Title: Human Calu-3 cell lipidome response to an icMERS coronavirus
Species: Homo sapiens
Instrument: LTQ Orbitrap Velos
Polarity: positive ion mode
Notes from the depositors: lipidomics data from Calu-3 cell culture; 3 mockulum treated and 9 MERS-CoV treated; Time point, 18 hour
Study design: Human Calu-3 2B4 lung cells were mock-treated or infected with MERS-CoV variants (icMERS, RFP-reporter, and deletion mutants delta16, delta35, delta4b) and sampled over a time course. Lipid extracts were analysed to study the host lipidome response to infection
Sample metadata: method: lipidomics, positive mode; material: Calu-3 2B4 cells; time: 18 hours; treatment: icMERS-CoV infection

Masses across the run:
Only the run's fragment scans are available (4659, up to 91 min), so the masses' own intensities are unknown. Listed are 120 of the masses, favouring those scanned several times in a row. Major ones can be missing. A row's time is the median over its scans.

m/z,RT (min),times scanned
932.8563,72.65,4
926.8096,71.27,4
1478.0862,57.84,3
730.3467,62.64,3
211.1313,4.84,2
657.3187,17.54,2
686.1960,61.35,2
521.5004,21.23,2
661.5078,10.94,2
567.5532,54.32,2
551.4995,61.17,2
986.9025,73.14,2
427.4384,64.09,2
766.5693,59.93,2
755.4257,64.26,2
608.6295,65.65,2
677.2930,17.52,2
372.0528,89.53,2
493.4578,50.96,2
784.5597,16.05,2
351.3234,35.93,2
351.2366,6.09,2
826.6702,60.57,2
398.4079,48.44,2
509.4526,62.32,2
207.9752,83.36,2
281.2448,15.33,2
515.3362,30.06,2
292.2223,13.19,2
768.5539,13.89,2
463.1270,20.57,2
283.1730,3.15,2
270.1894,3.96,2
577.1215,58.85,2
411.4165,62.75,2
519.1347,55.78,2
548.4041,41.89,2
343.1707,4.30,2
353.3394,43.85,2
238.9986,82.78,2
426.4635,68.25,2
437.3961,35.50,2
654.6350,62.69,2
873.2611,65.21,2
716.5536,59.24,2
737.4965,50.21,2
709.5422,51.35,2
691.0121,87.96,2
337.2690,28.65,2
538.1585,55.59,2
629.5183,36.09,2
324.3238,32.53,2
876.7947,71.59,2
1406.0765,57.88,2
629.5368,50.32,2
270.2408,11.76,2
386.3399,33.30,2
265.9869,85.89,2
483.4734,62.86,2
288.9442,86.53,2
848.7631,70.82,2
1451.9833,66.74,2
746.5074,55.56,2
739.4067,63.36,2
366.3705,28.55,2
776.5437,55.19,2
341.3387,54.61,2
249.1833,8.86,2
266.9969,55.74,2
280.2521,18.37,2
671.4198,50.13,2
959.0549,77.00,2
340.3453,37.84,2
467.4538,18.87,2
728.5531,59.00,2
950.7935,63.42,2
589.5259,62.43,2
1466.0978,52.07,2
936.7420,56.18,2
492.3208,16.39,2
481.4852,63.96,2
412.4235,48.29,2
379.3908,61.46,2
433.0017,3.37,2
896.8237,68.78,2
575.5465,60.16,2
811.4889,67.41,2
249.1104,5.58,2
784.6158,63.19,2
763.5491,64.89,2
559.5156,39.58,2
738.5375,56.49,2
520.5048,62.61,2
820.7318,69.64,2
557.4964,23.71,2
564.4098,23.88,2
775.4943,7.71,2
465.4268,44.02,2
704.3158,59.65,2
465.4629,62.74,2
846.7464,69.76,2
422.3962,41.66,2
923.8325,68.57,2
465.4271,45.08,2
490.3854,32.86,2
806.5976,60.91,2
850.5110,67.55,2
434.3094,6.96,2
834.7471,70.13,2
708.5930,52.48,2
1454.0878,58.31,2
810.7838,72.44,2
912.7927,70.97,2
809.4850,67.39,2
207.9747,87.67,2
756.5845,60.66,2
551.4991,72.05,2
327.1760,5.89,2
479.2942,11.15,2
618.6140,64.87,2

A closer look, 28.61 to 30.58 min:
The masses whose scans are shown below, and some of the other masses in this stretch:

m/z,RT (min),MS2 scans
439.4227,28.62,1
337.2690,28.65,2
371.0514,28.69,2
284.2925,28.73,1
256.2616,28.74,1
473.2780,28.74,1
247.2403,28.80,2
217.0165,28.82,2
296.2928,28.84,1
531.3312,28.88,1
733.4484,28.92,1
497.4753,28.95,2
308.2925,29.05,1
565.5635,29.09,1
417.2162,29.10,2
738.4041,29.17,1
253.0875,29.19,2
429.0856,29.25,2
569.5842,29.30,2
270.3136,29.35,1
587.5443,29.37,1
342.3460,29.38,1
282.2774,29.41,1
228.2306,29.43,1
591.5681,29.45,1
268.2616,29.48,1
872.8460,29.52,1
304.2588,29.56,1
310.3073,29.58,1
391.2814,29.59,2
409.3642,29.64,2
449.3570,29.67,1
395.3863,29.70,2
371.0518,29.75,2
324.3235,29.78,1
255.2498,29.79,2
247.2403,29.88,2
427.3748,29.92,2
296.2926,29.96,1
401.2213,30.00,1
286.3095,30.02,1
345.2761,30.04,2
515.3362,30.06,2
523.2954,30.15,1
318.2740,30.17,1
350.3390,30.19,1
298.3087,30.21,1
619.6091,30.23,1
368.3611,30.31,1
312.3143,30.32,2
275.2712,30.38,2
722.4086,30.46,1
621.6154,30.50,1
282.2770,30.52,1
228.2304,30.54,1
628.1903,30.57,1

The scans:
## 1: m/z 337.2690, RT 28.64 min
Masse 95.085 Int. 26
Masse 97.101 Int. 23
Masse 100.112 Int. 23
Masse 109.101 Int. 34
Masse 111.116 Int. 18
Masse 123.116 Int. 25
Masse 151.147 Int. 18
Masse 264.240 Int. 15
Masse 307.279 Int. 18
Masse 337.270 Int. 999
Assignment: Ion formula probably C19H38NaO3+. Another ion of the same compound would help confirm this. Confidence 0.81.
Peak formulas, by exact mass: 337.270 C19H38NaO3+ (precursor); 151.147 C11H19+; 123.116 C9H15+; 111.116 C8H15+; 109.101 C8H13+; 97.101 C7H13+; 95.085 C7H11+

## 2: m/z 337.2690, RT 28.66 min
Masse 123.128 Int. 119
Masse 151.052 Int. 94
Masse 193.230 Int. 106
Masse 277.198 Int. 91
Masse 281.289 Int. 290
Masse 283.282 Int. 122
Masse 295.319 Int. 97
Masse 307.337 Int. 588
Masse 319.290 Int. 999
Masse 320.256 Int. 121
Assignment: Ion formula probably C19H38NaO3+. Another ion of the same compound would help confirm this. Much of the strong signal is not assigned to this ion.

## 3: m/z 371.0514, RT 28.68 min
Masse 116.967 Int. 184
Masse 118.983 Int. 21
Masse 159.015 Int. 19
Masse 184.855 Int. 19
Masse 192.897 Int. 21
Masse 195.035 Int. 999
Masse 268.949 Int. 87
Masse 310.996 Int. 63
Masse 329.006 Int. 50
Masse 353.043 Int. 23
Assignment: Reads as metal adduct ion. Confidence 0.78.

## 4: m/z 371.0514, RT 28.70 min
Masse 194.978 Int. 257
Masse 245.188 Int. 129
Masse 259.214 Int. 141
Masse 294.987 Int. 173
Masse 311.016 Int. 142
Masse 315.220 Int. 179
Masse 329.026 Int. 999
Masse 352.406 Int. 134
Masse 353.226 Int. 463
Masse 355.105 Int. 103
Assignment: Reads as metal adduct ion. A better scan would help confirm this. Confidence 0.76.

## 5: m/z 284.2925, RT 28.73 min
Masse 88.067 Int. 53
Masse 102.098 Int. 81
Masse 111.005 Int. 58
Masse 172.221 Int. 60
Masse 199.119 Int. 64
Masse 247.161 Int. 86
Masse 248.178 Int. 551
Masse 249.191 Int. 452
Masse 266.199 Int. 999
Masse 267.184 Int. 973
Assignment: Ion formula probably C18H38NO+. Much of the strong signal is not assigned to this ion.

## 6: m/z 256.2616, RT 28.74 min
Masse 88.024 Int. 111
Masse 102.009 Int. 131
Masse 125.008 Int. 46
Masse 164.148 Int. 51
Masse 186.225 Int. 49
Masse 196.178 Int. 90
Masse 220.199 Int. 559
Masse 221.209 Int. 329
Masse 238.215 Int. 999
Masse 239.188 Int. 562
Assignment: Ion formula probably C16H34NO+. A better scan would help confirm this. Much of the strong signal is not assigned to this ion.

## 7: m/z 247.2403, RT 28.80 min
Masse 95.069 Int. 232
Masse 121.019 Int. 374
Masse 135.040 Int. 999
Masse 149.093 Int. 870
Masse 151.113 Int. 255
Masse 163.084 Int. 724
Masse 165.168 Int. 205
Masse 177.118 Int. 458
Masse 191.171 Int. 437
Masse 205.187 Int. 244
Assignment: Composition C18H31+; not identified further. A better scan would help confirm this. Much of the strong signal is not assigned to this ion.

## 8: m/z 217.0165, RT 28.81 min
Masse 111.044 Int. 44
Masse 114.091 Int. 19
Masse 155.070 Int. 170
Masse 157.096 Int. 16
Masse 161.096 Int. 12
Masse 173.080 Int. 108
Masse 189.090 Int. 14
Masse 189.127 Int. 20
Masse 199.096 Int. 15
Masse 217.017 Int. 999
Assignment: By mass alone: 111.044 C6H7O2+.

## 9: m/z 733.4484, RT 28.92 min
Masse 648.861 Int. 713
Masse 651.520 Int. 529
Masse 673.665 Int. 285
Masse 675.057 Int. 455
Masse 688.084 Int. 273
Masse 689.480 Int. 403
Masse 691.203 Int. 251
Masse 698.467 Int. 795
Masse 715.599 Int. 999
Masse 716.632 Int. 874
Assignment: Ion formula probably C41H65O11+. A better scan would help confirm this. Much of the strong signal is not assigned to this ion.

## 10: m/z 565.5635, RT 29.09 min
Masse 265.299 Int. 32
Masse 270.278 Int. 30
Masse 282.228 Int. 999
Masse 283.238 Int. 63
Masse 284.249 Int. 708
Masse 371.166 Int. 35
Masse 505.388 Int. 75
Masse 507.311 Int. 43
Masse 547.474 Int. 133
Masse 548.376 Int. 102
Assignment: Composition C36H73N2O2+; not identified further. A better scan would help confirm this.

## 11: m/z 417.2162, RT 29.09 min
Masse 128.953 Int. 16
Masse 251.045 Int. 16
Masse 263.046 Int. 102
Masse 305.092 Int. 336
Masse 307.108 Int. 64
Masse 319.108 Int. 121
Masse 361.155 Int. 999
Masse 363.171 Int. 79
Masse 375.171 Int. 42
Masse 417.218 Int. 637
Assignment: Neutral losses: C4H8 to 361.155. Candidate ion formulas, none certain: C24H34O4P+ 0.40.

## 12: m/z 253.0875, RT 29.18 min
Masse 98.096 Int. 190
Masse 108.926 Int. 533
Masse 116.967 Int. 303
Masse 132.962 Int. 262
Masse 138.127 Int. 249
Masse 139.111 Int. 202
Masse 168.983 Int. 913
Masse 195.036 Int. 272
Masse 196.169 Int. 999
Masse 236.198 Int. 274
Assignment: Unassigned.

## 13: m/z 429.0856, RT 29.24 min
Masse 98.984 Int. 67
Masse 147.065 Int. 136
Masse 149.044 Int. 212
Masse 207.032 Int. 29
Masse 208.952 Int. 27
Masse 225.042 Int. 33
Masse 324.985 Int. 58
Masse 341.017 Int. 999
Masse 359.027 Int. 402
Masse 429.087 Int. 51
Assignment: Reads as siloxane background ion. Confidence 0.95.

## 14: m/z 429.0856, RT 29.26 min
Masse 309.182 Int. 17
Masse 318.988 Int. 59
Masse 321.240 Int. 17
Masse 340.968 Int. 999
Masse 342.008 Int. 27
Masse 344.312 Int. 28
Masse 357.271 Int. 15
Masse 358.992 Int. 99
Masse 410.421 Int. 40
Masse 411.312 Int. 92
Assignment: Reads as siloxane background ion. A better scan would help confirm this. Confidence 0.93.

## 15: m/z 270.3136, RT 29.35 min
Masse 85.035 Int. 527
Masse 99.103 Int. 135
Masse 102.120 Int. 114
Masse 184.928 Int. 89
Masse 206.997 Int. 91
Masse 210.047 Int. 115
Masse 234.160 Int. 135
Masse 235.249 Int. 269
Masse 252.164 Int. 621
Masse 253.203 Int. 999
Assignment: Ion formula probably C18H40N+. Much of the strong signal is not assigned to this ion.

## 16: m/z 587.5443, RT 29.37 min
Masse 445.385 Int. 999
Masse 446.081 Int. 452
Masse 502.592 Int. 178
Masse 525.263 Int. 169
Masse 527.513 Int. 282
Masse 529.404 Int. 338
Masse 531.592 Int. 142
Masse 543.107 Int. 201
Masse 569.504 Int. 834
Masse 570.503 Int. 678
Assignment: Composition C36H72N2NaO2+; not identified further. Another ion of the same compound would help confirm this.

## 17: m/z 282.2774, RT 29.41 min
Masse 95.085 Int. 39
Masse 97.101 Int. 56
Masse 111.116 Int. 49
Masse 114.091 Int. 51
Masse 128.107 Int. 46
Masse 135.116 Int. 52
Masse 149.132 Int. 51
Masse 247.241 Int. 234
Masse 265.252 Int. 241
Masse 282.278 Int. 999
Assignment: Tentatively the lipid FA 18:1 amide (C18H35NO, [M+H]+). Confidence 0.61.
Peak formulas, by exact mass: 282.278 C18H36NO+ (precursor); 265.252 C18H33O+ loss of NH3; 247.241 C18H31+ loss of H2O + NH3; 149.132 C11H17+; 135.116 C10H15+; 128.107 C7H14NO+; 114.091 C6H12NO+; 111.116 C8H15+; 97.101 C7H13+; 95.085 C7H11+

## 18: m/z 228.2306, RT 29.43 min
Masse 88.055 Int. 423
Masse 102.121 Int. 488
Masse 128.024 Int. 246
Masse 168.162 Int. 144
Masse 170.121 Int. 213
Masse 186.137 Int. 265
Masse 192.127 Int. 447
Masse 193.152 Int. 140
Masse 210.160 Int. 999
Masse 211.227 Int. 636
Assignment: Ion formula probably C14H30NO+. Much of the strong signal is not assigned to this ion.

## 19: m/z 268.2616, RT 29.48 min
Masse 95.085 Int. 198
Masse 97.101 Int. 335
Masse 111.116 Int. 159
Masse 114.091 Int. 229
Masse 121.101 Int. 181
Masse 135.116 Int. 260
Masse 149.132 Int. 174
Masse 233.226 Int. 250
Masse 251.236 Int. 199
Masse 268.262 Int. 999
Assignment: Likely the lipid FA 17:1 amide (C17H33NO, [M+H]+). Confidence 0.80.
Peak formulas, by exact mass: 268.262 C17H34NO+ (precursor); 251.236 C17H31O+ loss of NH3; 233.226 C17H29+ loss of H2O + NH3; 135.116 C10H15+; 121.101 C9H13+; 114.091 C6H12NO+; 111.116 C8H15+; 97.101 C7H13+; 95.085 C7H11+

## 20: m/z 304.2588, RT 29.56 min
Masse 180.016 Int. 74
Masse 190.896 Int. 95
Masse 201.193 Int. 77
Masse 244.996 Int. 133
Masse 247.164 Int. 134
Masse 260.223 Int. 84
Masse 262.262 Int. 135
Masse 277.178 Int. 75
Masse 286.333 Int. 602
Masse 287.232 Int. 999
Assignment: Composition C18H35NNaO+; not identified further. Another ion of the same compound would help confirm this.

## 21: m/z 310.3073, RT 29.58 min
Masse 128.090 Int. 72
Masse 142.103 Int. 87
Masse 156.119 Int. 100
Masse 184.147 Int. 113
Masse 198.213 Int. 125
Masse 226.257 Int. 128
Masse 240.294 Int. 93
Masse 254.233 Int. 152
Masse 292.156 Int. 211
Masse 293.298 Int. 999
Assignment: Ion formula probably C20H40NO+. A better scan would help confirm this. Much of the strong signal is not assigned to this ion.

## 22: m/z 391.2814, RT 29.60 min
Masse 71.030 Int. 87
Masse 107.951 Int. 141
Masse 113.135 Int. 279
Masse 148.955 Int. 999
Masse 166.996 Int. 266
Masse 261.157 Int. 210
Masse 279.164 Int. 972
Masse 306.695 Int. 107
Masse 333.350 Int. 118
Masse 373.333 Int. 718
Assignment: Ion formula probably C24H39O4+. Much of the strong signal is not assigned to this ion.

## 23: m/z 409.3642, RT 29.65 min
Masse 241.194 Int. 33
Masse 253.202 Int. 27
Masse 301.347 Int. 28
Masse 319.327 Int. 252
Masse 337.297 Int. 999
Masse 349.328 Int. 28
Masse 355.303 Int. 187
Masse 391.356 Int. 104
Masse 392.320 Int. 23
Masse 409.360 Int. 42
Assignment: Composition C26H49O3+; not identified further. A better scan would help confirm this. Much of the strong signal is not assigned to this ion.

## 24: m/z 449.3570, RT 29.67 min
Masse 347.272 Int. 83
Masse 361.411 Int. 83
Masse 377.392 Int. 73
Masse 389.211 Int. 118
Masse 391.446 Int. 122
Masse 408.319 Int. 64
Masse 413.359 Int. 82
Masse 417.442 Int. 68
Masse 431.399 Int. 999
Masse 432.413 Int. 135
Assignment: Composition C26H50NaO4+; not identified further. Another ion of the same compound would help confirm this.

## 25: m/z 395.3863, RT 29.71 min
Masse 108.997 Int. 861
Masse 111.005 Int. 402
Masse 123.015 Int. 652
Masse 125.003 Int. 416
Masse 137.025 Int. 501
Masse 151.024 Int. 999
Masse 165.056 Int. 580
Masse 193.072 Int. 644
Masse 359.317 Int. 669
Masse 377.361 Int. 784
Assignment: Composition C26H51O2+; not identified further. A better scan would help confirm this. Much of the strong signal is not assigned to this ion.

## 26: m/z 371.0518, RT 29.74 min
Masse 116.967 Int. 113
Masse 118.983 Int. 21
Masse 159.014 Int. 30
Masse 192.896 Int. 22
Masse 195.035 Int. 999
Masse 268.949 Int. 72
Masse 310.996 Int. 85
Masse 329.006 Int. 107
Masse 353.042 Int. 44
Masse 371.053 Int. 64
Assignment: Reads as metal adduct ion. Confidence 0.78.

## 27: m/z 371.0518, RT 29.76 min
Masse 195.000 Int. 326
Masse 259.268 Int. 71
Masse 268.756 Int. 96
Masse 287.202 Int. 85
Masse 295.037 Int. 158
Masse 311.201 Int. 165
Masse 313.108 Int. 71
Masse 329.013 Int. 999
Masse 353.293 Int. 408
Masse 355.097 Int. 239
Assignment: Reads as metal adduct ion. A better scan would help confirm this. Confidence 0.76.

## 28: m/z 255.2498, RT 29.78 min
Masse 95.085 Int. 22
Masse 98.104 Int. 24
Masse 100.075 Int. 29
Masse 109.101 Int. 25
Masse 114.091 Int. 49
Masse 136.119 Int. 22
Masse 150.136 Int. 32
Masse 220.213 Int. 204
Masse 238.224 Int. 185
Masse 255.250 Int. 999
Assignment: Ion formula probably C16H32NO+. What was isolated is the M+1 isotope of that ion.

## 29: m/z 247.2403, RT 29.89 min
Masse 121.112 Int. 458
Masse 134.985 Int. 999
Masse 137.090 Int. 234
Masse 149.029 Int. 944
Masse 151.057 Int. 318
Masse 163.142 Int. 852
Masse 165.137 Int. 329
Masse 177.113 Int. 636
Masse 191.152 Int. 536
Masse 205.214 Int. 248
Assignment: Composition C18H31+; not identified further. A better scan would help confirm this. Much of the strong signal is not assigned to this ion.

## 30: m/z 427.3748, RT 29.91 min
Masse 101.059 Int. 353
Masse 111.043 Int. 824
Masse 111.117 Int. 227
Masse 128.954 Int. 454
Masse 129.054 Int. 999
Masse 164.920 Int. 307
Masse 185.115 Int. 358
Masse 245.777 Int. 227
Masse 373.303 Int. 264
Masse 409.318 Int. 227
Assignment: C26H51O4+; most likely C26H50O4 as [M+H]+. No structure assigned.

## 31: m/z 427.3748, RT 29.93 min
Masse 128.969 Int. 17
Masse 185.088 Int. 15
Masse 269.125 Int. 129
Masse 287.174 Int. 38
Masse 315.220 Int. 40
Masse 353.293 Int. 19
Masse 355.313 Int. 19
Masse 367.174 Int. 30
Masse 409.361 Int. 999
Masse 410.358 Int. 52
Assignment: Composition C26H51O4+; not identified further. A better scan would help confirm this.

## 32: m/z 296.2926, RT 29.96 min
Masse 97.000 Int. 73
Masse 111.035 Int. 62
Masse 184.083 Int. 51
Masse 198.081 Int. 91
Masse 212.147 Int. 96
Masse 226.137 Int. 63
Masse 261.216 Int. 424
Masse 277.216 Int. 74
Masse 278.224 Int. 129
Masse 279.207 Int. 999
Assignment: Composition C19H38NO+; not identified further. A better scan would help confirm this. Much of the strong signal is not assigned to this ion.

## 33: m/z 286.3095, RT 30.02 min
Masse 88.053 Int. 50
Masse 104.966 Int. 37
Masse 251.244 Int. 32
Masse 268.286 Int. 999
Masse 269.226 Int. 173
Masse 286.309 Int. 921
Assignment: Ion formula probably C18H40NO+. A better scan would help confirm this.

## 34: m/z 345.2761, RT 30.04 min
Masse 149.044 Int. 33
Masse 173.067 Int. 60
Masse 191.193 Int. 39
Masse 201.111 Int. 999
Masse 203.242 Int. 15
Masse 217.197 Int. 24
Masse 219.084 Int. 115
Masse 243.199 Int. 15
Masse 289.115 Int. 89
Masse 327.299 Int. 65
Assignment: Composition C23H37O2+; not identified further. A better scan would help confirm this. Much of the strong signal is not assigned to this ion.

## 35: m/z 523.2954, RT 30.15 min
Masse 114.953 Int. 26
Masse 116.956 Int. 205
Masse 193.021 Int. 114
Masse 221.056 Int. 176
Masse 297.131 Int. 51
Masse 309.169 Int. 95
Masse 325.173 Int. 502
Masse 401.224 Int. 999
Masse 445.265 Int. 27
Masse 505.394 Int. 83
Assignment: Candidate ion formulas, none certain: C25H44N2NaO8+ 0.19.

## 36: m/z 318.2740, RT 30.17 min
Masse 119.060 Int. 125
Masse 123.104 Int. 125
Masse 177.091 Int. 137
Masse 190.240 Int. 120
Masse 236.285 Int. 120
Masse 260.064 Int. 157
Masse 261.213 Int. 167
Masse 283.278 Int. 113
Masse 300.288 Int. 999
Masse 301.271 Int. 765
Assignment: Ion formula probably C19H37NNaO+. Another ion of the same compound would help confirm this. Much of the strong signal is not assigned to this ion.

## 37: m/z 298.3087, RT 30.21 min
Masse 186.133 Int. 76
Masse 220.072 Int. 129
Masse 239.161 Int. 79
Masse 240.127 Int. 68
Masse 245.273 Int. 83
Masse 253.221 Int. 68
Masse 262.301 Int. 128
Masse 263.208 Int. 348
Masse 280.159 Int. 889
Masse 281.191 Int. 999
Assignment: Ion formula probably C19H40NO+. Much of the strong signal is not assigned to this ion.

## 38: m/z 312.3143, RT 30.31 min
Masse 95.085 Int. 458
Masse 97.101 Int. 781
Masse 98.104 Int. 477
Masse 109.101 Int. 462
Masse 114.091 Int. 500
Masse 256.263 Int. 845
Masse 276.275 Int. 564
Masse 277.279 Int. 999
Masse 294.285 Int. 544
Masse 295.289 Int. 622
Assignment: Neutral losses: NH3 to 295.289, H2O + NH3 to 277.279. By mass alone: 109.101 C8H13+, 97.101 C7H13+, 95.085 C7H11+.

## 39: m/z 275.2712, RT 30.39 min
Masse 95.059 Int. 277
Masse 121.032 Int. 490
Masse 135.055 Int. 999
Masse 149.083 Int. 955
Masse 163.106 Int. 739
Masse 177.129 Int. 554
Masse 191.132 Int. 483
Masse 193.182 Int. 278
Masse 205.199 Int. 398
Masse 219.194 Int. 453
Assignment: Composition C20H35+; not identified further. A better scan would help confirm this. Much of the strong signal is not assigned to this ion.

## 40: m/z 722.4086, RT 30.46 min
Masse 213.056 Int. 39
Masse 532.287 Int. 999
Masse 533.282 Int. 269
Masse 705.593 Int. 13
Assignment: Tentatively Antioxidant TH-1790, Cc1cc(C(C)(C)C)c(O)c(C)c1Cn1c(=O)n(Cc2c(C)cc(C(C)(C)C)c(O)c2C)c(=O)n(Cc2c(C)cc(C(C)(C)C)c(O)c2C)c1=O (C42H57N3O6, [M+Na]+). A better scan would help confirm this. Confidence 0.53.
Peak formulas, by exact mass: 533.282 C29H40N3NaO5+•; 532.287 C30H41N2NaO5+•
Possible structures for C42H57N3O6 [M+Na]+ (probability): Antioxidant TH-1790, Cc1cc(C(C)(C)C)c(O)c(C)c1Cn1c(=O)n(Cc2c(C)cc(C(C)(C)C)c(O)c2C)c(=O)n(Cc2c(C)cc(C(C)(C)C)c(O)c2C)c1=O: 0.53; CCc1cc(Cn2c(=O)n(Cc3cc(CC)c(O)c(C(C)(C)C)c3)c(=O)n(Cc3cc(CC)c(O)c(C(C)(C)C)c3)c2=O)cc(C(C)(C)C)c1O: 0.03; CC(C)c1cc(Cn2c(=O)n(Cc3cc(C(C)C)c(O)c(C(C)C)c3)c(=O)n(Cc3cc(C(C)C)c(O)c(C(C)C)c3)c2=O)cc(C(C)C)c1O: 0.03; not listed: 0.41

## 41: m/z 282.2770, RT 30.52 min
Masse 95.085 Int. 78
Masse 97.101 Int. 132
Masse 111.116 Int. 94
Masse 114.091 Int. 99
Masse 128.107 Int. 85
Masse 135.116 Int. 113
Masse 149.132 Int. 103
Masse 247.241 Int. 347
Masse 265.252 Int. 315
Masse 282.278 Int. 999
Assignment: Tentatively the lipid FA 18:1 amide (C18H35NO, [M+H]+). Confidence 0.61.
Peak formulas, by exact mass: 282.278 C18H36NO+ (precursor); 265.252 C18H33O+ loss of NH3; 247.241 C18H31+ loss of H2O + NH3; 149.132 C11H17+; 135.116 C10H15+; 128.107 C7H14NO+; 114.091 C6H12NO+; 111.116 C8H15+; 97.101 C7H13+; 95.085 C7H11+

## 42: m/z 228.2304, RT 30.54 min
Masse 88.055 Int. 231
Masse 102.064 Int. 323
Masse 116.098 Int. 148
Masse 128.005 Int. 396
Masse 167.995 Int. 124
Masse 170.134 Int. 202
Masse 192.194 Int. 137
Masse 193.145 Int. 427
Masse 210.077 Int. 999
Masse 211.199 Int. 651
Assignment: Ion formula probably C14H30NO+. A better scan would help confirm this. Much of the strong signal is not assigned to this ion.

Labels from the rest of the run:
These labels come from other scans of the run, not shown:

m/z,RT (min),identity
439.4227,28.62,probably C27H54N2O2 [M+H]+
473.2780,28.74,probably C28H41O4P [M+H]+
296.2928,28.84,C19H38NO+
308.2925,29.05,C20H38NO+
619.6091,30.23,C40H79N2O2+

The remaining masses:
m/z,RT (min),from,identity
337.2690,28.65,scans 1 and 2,tentatively C19H38NaO3+
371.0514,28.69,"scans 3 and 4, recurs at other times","probably a metal adduct ion (perhaps background, or a peak's tail)"
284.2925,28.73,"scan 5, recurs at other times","tentatively C18H38NO+ (the spectrum may be mixed) (perhaps background, or a peak's tail)"
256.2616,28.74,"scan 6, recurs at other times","tentatively C16H34NO+ (the spectrum may be mixed) (perhaps background, or a peak's tail)"
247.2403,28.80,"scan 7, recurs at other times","probably C18H31+ (the spectrum may be mixed) (perhaps background, or a peak's tail)"
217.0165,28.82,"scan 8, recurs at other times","unassigned (perhaps background, or a peak's tail)"
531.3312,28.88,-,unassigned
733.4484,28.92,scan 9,tentatively C41H65O11+ (the spectrum may be mixed)
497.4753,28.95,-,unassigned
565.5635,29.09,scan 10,probably C36H73N2O2+
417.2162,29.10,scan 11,unassigned
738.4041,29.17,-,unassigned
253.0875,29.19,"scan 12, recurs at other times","unassigned (perhaps background, or a peak's tail)"
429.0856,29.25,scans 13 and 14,probably a siloxane background ion
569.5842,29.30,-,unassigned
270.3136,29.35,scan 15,tentatively C18H40N+ (the spectrum may be mixed)
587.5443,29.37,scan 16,probably C36H72N2NaO2+
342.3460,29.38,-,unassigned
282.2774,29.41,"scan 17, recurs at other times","tentatively FA 18:1 amide, C18H35NO [M+H]+, usually a lab contaminant (perhaps background, or a peak's tail)"
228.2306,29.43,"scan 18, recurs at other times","tentatively C14H30NO+ (the spectrum may be mixed) (perhaps background, or a peak's tail)"
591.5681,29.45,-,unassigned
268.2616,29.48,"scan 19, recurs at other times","likely FA 17:1 amide, C17H33NO [M+H]+, usually a lab contaminant (perhaps background, or a peak's tail)"
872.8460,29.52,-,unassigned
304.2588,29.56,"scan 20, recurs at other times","probably C18H35NNaO+ (perhaps background, or a peak's tail)"
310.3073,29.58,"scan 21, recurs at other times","tentatively C20H40NO+ (the spectrum may be mixed) (perhaps background, or a peak's tail)"
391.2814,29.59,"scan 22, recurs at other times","tentatively C24H39O4+ (the spectrum may be mixed) (perhaps background, or a peak's tail)"
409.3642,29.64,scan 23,probably C26H49O3+ (the spectrum may be mixed)
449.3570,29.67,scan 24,probably C26H50NaO4+
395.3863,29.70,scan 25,probably C26H51O2+ (the spectrum may be mixed)
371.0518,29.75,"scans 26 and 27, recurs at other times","probably a metal adduct ion (perhaps background, or a peak's tail)"
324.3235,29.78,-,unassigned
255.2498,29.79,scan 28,perhaps an isotope peak of C16H32NO+
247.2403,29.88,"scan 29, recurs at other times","probably C18H31+ (the spectrum may be mixed) (perhaps background, or a peak's tail)"
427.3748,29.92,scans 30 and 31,probably C26H50O4 [M+H]+
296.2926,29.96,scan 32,probably C19H38NO+ (the spectrum may be mixed)
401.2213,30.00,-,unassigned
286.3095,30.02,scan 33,tentatively C18H40NO+
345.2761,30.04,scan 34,probably C23H37O2+ (the spectrum may be mixed)
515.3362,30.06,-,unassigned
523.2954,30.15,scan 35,unassigned
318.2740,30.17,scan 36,tentatively C19H37NNaO+ (the spectrum may be mixed)
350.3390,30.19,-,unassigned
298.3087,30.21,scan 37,tentatively C19H40NO+ (the spectrum may be mixed)
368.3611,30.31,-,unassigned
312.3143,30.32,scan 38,unassigned
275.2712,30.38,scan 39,probably C20H35+ (the spectrum may be mixed)
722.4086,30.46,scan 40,"tentatively Antioxidant TH-1790, C42H57N3O6 [M+Na]+, usually a lab contaminant"
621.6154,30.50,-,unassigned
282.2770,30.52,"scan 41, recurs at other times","tentatively FA 18:1 amide, C18H35NO [M+H]+, usually a lab contaminant (perhaps background, or a peak's tail)"
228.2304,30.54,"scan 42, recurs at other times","tentatively C14H30NO+ (the spectrum may be mixed) (perhaps background, or a peak's tail)"
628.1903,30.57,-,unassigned